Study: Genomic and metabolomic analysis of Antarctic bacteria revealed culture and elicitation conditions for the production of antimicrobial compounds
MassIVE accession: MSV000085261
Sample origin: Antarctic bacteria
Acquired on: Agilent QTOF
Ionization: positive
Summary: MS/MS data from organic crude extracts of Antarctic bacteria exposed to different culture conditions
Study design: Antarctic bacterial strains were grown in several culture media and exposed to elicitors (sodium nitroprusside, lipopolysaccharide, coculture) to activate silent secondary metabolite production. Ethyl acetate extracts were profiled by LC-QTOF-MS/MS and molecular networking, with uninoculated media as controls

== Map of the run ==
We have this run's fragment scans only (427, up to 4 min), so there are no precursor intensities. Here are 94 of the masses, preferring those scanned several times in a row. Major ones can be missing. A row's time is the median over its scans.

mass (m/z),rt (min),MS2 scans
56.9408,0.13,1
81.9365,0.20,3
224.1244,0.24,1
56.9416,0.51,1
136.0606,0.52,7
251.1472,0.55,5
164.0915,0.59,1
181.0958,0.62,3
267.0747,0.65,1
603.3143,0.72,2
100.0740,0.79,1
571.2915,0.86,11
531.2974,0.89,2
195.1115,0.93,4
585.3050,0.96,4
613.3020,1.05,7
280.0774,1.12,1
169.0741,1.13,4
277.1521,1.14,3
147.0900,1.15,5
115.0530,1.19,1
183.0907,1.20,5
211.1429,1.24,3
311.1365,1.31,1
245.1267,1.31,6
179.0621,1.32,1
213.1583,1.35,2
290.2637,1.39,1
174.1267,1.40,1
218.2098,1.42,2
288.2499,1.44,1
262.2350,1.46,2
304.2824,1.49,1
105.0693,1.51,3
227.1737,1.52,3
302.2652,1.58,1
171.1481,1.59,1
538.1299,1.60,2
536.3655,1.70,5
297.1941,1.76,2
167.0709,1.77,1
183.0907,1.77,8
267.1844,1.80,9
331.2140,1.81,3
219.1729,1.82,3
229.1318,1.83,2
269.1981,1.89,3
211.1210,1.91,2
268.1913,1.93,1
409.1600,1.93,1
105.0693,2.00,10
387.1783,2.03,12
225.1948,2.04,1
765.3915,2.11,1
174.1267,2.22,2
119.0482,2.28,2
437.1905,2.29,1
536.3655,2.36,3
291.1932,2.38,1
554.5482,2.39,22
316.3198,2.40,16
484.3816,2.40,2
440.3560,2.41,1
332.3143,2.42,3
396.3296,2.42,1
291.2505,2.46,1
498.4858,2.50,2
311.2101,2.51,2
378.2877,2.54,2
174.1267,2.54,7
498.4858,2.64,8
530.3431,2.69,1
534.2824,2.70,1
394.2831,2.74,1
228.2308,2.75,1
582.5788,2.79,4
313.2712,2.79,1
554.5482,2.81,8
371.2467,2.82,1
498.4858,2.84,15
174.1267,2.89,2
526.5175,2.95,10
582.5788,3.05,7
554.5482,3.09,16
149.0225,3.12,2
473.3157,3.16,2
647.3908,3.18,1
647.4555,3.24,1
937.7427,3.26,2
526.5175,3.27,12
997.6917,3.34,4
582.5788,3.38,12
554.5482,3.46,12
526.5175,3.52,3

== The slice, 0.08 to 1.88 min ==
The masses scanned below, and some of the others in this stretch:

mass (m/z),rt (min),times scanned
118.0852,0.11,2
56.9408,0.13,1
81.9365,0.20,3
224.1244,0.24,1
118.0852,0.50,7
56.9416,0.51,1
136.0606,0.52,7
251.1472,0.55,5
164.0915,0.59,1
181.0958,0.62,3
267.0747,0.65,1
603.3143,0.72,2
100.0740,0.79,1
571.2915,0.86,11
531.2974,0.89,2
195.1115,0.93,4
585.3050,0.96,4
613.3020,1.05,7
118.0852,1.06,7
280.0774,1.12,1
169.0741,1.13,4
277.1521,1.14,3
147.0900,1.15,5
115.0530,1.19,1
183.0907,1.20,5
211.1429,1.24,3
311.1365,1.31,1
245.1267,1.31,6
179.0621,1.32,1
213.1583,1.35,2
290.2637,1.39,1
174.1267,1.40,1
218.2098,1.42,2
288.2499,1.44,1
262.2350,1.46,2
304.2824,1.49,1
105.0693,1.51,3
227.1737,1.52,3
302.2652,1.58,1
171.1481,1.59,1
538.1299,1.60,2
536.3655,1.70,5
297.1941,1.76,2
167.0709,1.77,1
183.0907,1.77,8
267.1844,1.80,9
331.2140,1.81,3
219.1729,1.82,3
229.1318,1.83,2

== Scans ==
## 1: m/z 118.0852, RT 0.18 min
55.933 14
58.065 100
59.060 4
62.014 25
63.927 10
Ion formula C5H12NO2+; adduct and structure open. Likely class: Carboxylic acids and derivatives.
Fragment ions: 58.065 = C3H8N+ (C2H4O2 lost)

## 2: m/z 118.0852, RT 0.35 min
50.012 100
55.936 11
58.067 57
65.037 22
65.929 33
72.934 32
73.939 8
Ion formula C5H12NO2+; adduct and structure open. This scan alone may not settle the call. Some main peaks are unassigned, so the spectrum may be mixed.

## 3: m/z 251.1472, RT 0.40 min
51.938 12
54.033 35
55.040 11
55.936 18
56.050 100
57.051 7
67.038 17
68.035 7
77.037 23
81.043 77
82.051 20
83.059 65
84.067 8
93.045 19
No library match. No formula scored well. Low-mass fragments fit 56.050 C3H6N+, 54.033 C3H4N+.

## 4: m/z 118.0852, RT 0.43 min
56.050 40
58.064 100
Ion formula C5H12NO2+; adduct and structure open.
Fragment ions: 58.064 = C3H8N+ (C2H4O2 lost); 56.050 = C3H6N+ (C2H6O2 lost)

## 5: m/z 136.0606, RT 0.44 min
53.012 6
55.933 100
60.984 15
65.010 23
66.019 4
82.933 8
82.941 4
Ion formula probably C5H6N5+. Some main peaks are unassigned, so the spectrum may be mixed.

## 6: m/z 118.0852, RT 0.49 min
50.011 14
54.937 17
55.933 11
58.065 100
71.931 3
Ion formula C5H12NO2+; adduct and structure open.
Fragment ions: 58.065 = C3H8N+ (C2H4O2 lost)

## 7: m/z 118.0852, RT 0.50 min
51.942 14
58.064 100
Ion formula probably C5H12NO2+.
Fragment ions: 58.064 = C3H8N+ (C2H4O2 lost)

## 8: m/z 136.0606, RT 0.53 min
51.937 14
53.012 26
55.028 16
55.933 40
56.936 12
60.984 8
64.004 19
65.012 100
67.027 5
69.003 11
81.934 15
Ion formula C5H6N5+; adduct and structure open.
Fragment ions: 65.012 = C3HN2+ (C2H5N3 lost); 55.028 = C2H3N2+ (C3H3N3 lost); 53.012 = C2HN2+ (C3H5N3 lost)

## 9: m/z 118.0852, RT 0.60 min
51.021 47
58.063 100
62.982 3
Ion formula C5H12NO2+; adduct and structure open. This scan alone may not settle the call. Some main peaks are unassigned, so the spectrum may be mixed.

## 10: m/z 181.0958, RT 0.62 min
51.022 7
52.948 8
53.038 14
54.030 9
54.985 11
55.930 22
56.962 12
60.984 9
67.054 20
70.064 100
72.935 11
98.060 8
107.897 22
Ion formula C9H13N2O2+; adduct and structure open. This scan alone may not settle the call.
Fragment ions: 98.060 = C5H8NO+ (C4H5NO lost); 70.064 = C4H8N+ (C5H5NO2 lost); 67.054 = C5H7+ (C4H6N2O2 lost); 53.038 = C4H5+ (C5H8N2O2 lost); 51.022 = C4H3+ (C5H10N2O2 lost)

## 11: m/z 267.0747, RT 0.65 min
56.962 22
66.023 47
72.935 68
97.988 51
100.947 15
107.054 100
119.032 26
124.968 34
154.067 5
Ion formula probably C15H11N2O3+. This scan alone may not settle the call. Some main peaks are unassigned, so the spectrum may be mixed.

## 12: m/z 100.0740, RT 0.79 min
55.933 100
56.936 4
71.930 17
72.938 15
Ion formula probably C5H10NO+. Some main peaks are unassigned, so the spectrum may be mixed.

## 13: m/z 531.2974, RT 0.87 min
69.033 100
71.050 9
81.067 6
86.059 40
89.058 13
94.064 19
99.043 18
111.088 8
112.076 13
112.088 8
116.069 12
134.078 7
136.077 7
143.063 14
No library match. No formula scored well. Low-mass fragments fit 116.069 C5H10NO2+, 89.058 C4H9O2+, 86.059 C4H8NO+.

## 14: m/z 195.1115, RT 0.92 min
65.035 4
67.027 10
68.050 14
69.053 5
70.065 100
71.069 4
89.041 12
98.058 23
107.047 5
[M+H]+ of C10H14N2O2; a weak lead is O=C1C2CCCN2C(=O)C2CCCN12 or something close to it.
Fragment ions: 70.065 = C4H8N+ (C6H7NO2 lost); 68.050 = C4H6N+ (C6H9NO2 lost); 67.027 = C3H3N2+ (C7H12O2 lost)

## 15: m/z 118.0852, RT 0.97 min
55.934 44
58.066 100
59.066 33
Ion formula probably C5H12NO2+.
Fragment ions: 58.066 = C3H8N+ (C2H4O2 lost)

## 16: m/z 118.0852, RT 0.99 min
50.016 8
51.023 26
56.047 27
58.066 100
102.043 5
Ion formula C5H12NO2+; adduct and structure open.
Fragment ions: 58.066 = C3H8N+ (C2H4O2 lost); 51.023 = C4H3+

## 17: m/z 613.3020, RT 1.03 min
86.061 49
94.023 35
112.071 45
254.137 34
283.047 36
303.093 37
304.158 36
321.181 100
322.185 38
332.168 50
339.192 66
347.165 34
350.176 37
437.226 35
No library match. No formula scored well. Low-mass fragments fit 86.061 C4H8NO+.

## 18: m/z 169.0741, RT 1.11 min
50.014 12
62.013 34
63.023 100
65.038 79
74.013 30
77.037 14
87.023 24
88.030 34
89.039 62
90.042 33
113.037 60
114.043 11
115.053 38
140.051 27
Tentatively Norharman, c1ccc2c(c1)[nH]c1cnccc12 (C11H8N2, [M+H]+).
Fragment ions: 115.053 = C9H7+ (C2H2N2 lost); 113.037 = C9H5+ (C2H4N2 lost); 89.039 = C7H5+ (C4H4N2 lost); 77.037 = C6H5+ (C5H4N2 lost); 65.038 = C5H5+ (C6H4N2 lost); 63.023 = C5H3+ (C6H6N2 lost)
Structure candidates for C11H8N2 [M+H]+, most likely first: 52% Norharman, c1ccc2c(c1)[nH]c1cnccc12; 4% C1=Cc2c[nH]c3cccc(c23)C=N1; 44% none of these

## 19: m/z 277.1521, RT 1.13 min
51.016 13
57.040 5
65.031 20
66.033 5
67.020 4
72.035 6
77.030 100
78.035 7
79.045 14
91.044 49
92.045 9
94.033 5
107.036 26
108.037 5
Ion formula C15H21N2O3+; adduct and structure open. This scan alone may not settle the call. Some main peaks are unassigned, so the spectrum may be mixed.

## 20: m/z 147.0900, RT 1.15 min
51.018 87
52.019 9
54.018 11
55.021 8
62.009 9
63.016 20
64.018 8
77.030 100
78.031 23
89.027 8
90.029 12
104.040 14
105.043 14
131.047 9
Ion formula probably C9H11N2+. Some main peaks are unassigned, so the spectrum may be mixed.

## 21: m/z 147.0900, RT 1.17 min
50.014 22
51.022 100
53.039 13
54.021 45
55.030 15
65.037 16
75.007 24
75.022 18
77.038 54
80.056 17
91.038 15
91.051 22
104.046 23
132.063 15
Likely formula C9H10N2 ([M+H]+, ion C9H11N2+).
Fragment ions: 77.038 = C6H5+ (C3H6N2 lost); 65.037 = C5H5+ (C4H6N2 lost); 55.030 = C2H3N2+ (C7H8 lost); 53.039 = C4H5+ (C5H6N2 lost); 51.022 = C4H3+ (C5H8N2 lost)
Structure candidates for C9H10N2 [M+H]+, most likely first: 12% Dimethylbenzimidazole, Cc1cc2nc[nH]c2cc1C; 5% 2-Phenyl-2-imidazoline, c1ccc(C2=NCCN2)cc1; 83% none of these

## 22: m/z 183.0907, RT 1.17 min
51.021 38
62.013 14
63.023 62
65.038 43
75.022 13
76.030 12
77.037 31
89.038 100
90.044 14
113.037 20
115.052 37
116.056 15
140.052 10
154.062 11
Tentatively Harman, Cc1nccc2c1[nH]c1ccccc12 (C12H10N2, [M+H]+).
Fragment ions: 113.037 = C9H5+ (C3H6N2 lost); 89.038 = C7H5+ (C5H6N2 lost); 65.038 = C5H5+ (C7H6N2 lost); 63.023 = C5H3+ (C7H8N2 lost); 51.021 = C4H3+ (C8H8N2 lost)
Structure candidates for C12H10N2 [M+H]+, most likely first: 53% Harman, Cc1nccc2c1[nH]c1ccccc12; 3% Marinoquinoline A, Cc1nc2ccccc2c2cc[nH]c12; 44% none of these

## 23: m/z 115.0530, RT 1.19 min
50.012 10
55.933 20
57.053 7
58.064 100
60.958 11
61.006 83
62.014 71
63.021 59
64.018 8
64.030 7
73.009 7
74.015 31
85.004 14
Ion formula C9H7+; adduct and structure open. Possibly formed in the source.
Fragment ions: 63.021 = C5H3+ (C4H4 lost)

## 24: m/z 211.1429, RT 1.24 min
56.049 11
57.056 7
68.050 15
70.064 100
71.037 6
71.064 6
[M+H]+ of C11H18N2O2; probably Cyclo(proline-leucine), CC(C)CC1NC(=O)C2CCCN2C1=O or a near isomer. Likely class: Carboxylic acids and derivatives.
Fragment ions: 70.064 = C4H8N+ (C7H11NO2 lost); 68.050 = C4H6N+ (C7H13NO2 lost); 56.049 = C3H6N+ (C8H13NO2 lost)

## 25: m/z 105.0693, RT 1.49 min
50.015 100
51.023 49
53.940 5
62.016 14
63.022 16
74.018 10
Ion formula C8H9+; adduct and structure open.
Fragment ions: 63.022 = C5H3+ (C3H6 lost); 51.023 = C4H3+ (C4H6 lost)

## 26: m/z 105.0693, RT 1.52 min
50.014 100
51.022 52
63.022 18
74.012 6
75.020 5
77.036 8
Ion formula C8H9+; adduct and structure open.
Fragment ions: 63.022 = C5H3+ (C3H6 lost); 51.022 = C4H3+ (C4H6 lost)

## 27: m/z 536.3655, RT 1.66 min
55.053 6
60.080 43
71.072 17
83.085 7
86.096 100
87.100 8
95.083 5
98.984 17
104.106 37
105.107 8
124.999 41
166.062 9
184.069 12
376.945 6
Lipid LPC 19:1 (C27H54NO7P, [M+H]+); chains and positions are not fixed.
Fragment ions: 166.062 = C5H13NO3P+; 124.999 = C2H6O4P+; 104.106 = C5H14NO+; 98.984 = H4O4P+; 86.096 = C5H12N+; 83.085 = C6H11+; 60.080 = C3H10N+; 55.053 = C4H7+

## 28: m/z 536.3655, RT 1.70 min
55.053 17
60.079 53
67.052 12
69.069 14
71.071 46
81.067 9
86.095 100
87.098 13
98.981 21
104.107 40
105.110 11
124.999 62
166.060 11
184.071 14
Lipid LPC 19:1 (C27H54NO7P, [M+H]+); chains and positions are not fixed.
Fragment ions: 184.071 = C5H15NO4P+; 124.999 = C2H6O4P+; 104.107 = C5H14NO+; 86.095 = C5H12N+; 69.069 = C5H9+; 60.079 = C3H10N+; 55.053 = C4H7+

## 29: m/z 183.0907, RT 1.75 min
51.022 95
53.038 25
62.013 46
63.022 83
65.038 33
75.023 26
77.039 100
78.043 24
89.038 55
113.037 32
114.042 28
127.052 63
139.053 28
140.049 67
Likely formula C12H10N2 ([M+H]+, ion C12H11N2+).
Fragment ions: 140.049 = C10H6N+ (C2H5N lost); 139.053 = C11H7+ (CH4N2 lost); 113.037 = C9H5+ (C3H6N2 lost); 89.038 = C7H5+ (C5H6N2 lost); 77.039 = C6H5+ (C6H6N2 lost); 65.038 = C5H5+ (C7H6N2 lost); 63.022 = C5H3+ (C7H8N2 lost); 53.038 = C4H5+ (C8H6N2 lost); 51.022 = C4H3+ (C8H8N2 lost)
Structure candidates for C12H10N2 [M+H]+, most likely first: 7% 5,10-dihydrophenazine, c1ccc2c(c1)Nc1ccccc1N2; 5% 9H-carbazol-3-amine, Nc1ccc2[nH]c3ccccc3c2c1; 88% none of these

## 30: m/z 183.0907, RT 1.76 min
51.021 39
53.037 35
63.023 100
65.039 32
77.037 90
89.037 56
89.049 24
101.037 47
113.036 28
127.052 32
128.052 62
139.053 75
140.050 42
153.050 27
Likely formula C12H10N2 ([M+H]+, ion C12H11N2+).
Fragment ions: 140.050 = C10H6N+ (C2H5N lost); 139.053 = C11H7+ (CH4N2 lost); 101.037 = C8H5+ (C4H6N2 lost); 89.037 = C7H5+ (C5H6N2 lost); 77.037 = C6H5+ (C6H6N2 lost); 65.039 = C5H5+ (C7H6N2 lost); 63.023 = C5H3+ (C7H8N2 lost); 53.037 = C4H5+ (C8H6N2 lost); 51.021 = C4H3+ (C8H8N2 lost)
Structure candidates for C12H10N2 [M+H]+, most likely first: 7% 5,10-dihydrophenazine, c1ccc2c(c1)Nc1ccccc1N2; 5% 9H-carbazol-3-amine, Nc1ccc2[nH]c3ccccc3c2c1; 88% none of these

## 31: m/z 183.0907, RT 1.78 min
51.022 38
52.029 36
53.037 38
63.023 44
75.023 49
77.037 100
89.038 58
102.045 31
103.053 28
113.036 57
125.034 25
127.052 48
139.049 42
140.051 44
Likely formula C12H10N2 ([M+H]+, ion C12H11N2+).
Fragment ions: 103.053 = C8H7+ (C4H4N2 lost); 89.038 = C7H5+ (C5H6N2 lost); 77.037 = C6H5+ (C6H6N2 lost); 63.023 = C5H3+ (C7H8N2 lost); 53.037 = C4H5+ (C8H6N2 lost); 51.022 = C4H3+ (C8H8N2 lost)

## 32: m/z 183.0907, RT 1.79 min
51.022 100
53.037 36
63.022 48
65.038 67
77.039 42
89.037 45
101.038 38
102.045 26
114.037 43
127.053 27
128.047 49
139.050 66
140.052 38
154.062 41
Likely formula C12H10N2 ([M+H]+, ion C12H11N2+).
Fragment ions: 127.053 = C10H7+ (C2H4N2 lost); 101.038 = C8H5+ (C4H6N2 lost); 89.037 = C7H5+ (C5H6N2 lost); 77.039 = C6H5+ (C6H6N2 lost); 65.038 = C5H5+ (C7H6N2 lost); 63.022 = C5H3+ (C7H8N2 lost); 53.037 = C4H5+ (C8H6N2 lost); 51.022 = C4H3+ (C8H8N2 lost)
Structure candidates for C12H10N2 [M+H]+, most likely first: 15% 5,10-dihydrophenazine, c1ccc2c(c1)Nc1ccccc1N2; 85% none of these

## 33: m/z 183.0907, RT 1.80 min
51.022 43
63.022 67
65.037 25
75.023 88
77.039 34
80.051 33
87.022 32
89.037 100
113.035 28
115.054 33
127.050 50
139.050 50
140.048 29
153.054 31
Likely formula C12H10N2 ([M+H]+, ion C12H11N2+).
Fragment ions: 140.048 = C10H6N+ (C2H5N lost); 115.054 = C9H7+ (C3H4N2 lost); 89.037 = C7H5+ (C5H6N2 lost); 77.039 = C6H5+ (C6H6N2 lost); 63.022 = C5H3+ (C7H8N2 lost); 51.022 = C4H3+ (C8H8N2 lost)
Structure candidates for C12H10N2 [M+H]+, most likely first: 7% 5,10-dihydrophenazine, c1ccc2c(c1)Nc1ccccc1N2; 5% 9H-carbazol-3-amine, Nc1ccc2[nH]c3ccccc3c2c1; 88% none of these

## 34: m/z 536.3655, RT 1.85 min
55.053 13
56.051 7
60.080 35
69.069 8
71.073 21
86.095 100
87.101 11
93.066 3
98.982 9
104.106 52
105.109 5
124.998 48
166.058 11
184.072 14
Lipid LPC 19:1 (C27H54NO7P, [M+H]+); chains and positions are not fixed.
Fragment ions: 184.072 = C5H15NO4P+; 124.998 = C2H6O4P+; 104.106 = C5H14NO+; 86.095 = C5H12N+; 69.069 = C5H9+; 60.080 = C3H10N+; 56.051 = C3H6N+; 55.053 = C4H7+

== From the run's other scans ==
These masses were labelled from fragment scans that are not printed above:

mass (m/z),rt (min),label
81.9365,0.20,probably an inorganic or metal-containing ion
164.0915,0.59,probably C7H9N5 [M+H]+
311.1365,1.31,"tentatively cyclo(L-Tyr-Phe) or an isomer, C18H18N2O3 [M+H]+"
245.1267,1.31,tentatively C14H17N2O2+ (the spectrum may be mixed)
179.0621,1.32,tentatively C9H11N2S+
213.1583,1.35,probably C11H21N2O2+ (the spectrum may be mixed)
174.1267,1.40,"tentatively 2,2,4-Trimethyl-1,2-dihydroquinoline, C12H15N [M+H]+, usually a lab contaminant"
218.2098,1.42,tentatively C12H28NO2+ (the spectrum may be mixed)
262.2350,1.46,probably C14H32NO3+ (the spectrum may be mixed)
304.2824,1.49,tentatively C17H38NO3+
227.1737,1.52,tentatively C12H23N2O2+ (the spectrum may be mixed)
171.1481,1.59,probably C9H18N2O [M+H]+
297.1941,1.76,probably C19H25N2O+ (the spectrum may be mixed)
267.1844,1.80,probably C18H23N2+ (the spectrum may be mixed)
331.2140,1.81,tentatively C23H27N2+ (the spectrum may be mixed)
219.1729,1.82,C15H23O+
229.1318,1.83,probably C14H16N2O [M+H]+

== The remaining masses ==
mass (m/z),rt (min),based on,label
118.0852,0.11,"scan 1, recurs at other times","C5H12NO2+ (perhaps background, or a peak's tail)"
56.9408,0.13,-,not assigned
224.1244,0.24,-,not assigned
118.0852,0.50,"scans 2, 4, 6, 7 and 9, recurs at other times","probably C5H12NO2+ (the spectrum may be mixed) (perhaps background, or a peak's tail)"
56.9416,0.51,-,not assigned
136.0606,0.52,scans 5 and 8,tentatively C5H6N5+ (the spectrum may be mixed)
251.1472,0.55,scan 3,not assigned
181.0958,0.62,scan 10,probably C9H13N2O2+
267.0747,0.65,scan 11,tentatively C15H11N2O3+ (the spectrum may be mixed)
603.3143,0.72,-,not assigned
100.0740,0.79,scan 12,tentatively C5H10NO+ (the spectrum may be mixed)
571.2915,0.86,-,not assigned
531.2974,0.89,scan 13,not assigned
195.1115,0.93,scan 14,"tentatively O=C1C2CCCN2C(=O)C2CCCN12 or an isomer, C10H14N2O2 [M+H]+"
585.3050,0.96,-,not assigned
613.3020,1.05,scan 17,not assigned
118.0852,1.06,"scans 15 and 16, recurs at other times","tentatively C5H12NO2+ (perhaps background, or a peak's tail)"
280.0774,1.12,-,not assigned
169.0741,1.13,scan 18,"tentatively Norharman, C11H8N2 [M+H]+"
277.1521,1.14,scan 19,probably C15H21N2O3+ (the spectrum may be mixed)
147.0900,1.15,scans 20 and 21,probably C9H10N2 [M+H]+
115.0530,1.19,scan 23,probably C9H7+
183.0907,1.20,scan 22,"tentatively Harman, C12H10N2 [M+H]+"
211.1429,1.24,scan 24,"likely Cyclo(proline-leucine) or an isomer, C11H18N2O2 [M+H]+"
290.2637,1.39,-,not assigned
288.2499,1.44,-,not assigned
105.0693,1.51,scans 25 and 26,C8H9+
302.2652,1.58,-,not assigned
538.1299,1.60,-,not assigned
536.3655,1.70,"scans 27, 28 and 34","LPC 19:1, C27H54NO7P [M+H]+"
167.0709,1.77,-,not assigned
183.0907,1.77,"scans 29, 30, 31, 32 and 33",probably C12H10N2 [M+H]+